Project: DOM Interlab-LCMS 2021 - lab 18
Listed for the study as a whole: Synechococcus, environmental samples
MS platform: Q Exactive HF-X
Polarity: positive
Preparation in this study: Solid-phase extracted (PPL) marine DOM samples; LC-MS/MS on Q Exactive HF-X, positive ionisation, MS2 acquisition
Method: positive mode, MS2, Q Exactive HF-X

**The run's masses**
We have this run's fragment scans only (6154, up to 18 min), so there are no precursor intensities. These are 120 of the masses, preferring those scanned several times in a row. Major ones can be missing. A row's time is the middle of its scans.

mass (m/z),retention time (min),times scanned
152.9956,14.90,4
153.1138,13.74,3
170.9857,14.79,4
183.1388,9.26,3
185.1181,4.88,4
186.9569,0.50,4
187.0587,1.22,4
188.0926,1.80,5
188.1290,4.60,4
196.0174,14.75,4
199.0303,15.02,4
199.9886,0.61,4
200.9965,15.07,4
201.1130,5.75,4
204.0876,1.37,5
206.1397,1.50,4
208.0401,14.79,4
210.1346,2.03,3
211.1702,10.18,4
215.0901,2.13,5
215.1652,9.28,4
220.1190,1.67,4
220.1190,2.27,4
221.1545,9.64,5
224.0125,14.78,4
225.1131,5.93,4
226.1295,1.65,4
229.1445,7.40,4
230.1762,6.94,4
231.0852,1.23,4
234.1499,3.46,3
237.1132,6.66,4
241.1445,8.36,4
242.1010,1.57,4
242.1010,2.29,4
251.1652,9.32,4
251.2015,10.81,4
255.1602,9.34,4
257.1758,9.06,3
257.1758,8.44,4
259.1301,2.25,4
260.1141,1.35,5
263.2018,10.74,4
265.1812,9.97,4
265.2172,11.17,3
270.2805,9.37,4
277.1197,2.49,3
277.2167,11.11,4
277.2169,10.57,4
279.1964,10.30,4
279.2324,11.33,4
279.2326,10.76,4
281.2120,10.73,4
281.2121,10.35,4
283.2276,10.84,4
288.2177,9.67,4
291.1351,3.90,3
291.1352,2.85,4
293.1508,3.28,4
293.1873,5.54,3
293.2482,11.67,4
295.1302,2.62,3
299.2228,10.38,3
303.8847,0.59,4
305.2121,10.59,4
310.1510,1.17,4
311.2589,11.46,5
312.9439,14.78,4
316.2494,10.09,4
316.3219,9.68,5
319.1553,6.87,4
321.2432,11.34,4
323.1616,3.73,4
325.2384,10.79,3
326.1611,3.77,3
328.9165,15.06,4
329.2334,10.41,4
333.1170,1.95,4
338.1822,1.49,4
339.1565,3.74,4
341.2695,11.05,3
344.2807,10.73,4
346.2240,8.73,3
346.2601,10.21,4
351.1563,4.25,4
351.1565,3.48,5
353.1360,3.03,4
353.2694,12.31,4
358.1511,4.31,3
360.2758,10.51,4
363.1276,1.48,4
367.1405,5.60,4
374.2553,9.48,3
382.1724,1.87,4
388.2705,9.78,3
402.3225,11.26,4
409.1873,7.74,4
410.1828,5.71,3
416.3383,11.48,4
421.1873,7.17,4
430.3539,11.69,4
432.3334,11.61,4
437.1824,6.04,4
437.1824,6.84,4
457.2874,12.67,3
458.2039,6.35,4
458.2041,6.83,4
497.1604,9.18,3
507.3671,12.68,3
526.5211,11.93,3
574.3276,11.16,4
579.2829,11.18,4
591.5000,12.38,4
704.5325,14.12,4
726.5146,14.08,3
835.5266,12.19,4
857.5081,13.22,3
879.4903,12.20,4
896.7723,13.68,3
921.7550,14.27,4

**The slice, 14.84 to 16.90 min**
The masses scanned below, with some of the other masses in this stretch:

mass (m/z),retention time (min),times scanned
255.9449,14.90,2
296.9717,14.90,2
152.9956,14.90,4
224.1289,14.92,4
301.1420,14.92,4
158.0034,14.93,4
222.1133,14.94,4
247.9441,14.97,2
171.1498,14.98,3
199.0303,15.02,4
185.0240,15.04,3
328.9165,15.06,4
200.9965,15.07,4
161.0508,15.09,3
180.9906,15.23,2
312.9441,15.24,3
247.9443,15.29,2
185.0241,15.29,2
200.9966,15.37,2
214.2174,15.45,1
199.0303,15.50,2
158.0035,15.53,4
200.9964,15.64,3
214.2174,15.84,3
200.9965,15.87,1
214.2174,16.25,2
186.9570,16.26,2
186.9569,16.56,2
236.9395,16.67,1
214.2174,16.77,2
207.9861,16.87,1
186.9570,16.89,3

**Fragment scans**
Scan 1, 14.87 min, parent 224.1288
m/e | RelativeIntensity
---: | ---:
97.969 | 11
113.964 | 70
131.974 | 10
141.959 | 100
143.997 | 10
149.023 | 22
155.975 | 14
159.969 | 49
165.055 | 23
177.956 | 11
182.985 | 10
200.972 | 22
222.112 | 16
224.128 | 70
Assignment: Tentative composition C12H18NO3+. The call may need more than this one scan. Much of the strong signal is not assigned to this ion.

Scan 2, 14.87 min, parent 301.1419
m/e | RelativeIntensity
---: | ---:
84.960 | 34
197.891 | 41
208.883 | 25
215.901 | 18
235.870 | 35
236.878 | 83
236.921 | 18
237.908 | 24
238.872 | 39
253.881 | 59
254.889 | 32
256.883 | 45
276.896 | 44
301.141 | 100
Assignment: Tentative composition C16H22NaO4+. Another ion of the same compound would help confirm this. Much of the strong signal is not assigned to this ion.

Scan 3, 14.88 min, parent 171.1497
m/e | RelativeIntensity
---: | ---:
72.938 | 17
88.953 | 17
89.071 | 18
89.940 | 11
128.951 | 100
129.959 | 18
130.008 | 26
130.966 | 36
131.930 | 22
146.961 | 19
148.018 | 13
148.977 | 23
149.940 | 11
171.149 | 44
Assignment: Tentative composition C9H19N2O+. The call may need more than this one scan. Much of the strong signal is not assigned to this ion.

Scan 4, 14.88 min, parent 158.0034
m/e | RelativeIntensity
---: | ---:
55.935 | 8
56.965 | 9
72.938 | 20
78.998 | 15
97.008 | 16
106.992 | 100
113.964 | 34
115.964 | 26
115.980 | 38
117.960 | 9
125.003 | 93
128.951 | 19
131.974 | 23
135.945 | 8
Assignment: Reads as inorganic or metal-containing ion. (p = 0.80)

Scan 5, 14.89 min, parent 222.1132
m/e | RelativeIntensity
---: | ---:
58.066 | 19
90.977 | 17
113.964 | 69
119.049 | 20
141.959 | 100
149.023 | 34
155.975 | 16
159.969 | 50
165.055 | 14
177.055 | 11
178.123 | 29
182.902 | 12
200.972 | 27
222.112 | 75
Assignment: Tentative composition C12H16NO3+. Much of the strong signal is not assigned to this ion.

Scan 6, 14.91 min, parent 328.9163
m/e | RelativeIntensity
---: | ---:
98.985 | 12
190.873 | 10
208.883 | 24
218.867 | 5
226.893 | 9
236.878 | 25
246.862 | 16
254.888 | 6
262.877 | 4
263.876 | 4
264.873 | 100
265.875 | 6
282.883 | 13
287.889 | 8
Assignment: Reads as inorganic or metal-containing ion. (p = 0.80)

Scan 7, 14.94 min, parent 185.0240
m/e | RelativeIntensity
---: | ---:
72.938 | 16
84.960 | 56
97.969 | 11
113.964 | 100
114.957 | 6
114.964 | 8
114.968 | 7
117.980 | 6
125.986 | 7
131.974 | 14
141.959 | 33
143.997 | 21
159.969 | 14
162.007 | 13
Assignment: Reads as inorganic or metal-containing ion. (p = 0.80)

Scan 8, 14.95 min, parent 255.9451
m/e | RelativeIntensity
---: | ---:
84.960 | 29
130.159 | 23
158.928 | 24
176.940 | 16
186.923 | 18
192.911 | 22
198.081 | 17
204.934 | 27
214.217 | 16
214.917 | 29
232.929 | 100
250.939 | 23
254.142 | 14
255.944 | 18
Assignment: Reads as inorganic or metal-containing ion. (p = 0.80)

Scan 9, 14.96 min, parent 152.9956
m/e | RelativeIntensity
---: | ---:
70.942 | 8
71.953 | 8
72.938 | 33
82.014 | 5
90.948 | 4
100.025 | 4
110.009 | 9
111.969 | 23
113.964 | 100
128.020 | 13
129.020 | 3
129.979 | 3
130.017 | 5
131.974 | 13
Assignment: Reads as inorganic or metal-containing ion. (p = 0.80)

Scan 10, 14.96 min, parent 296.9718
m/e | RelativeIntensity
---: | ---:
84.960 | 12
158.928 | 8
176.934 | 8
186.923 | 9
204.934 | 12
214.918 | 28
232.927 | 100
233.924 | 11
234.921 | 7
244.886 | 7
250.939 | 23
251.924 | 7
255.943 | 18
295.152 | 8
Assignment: Reads as inorganic or metal-containing ion. (p = 0.80)

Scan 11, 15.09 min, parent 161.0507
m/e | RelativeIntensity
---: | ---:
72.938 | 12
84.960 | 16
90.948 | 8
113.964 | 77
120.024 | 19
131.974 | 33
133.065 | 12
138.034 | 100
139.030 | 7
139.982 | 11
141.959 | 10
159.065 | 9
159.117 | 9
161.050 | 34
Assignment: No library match. No confident formula.

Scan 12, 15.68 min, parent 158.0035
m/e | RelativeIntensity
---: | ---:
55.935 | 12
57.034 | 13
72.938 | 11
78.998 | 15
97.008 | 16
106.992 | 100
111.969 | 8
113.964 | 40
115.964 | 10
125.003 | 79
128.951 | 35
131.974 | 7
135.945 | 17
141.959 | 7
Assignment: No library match. No confident formula.

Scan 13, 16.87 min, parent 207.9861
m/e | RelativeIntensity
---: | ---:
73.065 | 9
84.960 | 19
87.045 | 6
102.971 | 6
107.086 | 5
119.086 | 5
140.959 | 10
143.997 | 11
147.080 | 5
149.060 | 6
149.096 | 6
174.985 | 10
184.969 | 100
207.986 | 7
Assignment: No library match. No confident formula.

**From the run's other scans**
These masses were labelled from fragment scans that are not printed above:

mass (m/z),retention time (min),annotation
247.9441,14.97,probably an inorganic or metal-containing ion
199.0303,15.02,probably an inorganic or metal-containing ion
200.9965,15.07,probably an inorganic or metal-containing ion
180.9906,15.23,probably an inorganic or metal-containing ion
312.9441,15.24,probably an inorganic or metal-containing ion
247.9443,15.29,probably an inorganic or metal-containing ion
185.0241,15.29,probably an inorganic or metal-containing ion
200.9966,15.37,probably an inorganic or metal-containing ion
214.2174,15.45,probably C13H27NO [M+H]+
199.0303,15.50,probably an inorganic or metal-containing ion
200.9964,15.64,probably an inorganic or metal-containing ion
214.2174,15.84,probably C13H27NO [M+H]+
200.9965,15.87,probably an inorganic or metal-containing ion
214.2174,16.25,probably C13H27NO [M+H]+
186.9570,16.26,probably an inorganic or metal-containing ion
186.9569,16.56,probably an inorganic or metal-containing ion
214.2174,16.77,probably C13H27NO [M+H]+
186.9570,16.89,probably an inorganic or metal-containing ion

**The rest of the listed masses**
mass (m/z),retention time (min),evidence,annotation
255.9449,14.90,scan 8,probably an inorganic or metal-containing ion
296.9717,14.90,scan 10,probably an inorganic or metal-containing ion
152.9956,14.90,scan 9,probably an inorganic or metal-containing ion
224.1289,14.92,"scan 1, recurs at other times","tentatively C12H18NO3+ (the spectrum may be mixed) (perhaps background, or a peak's tail)"
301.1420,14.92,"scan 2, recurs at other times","tentatively C16H22NaO4+ (the spectrum may be mixed) (perhaps background, or a peak's tail)"
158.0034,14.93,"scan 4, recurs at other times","probably an inorganic or metal-containing ion (perhaps background, or a peak's tail)"
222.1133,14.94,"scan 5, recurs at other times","tentatively C12H16NO3+ (the spectrum may be mixed) (perhaps background, or a peak's tail)"
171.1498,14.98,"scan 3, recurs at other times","tentatively C9H19N2O+ (the spectrum may be mixed) (perhaps background, or a peak's tail)"
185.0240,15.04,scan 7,probably an inorganic or metal-containing ion
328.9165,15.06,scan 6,probably an inorganic or metal-containing ion
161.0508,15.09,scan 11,not assigned
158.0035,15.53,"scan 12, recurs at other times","not assigned (perhaps background, or a peak's tail)"
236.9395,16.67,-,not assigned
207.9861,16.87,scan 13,not assigned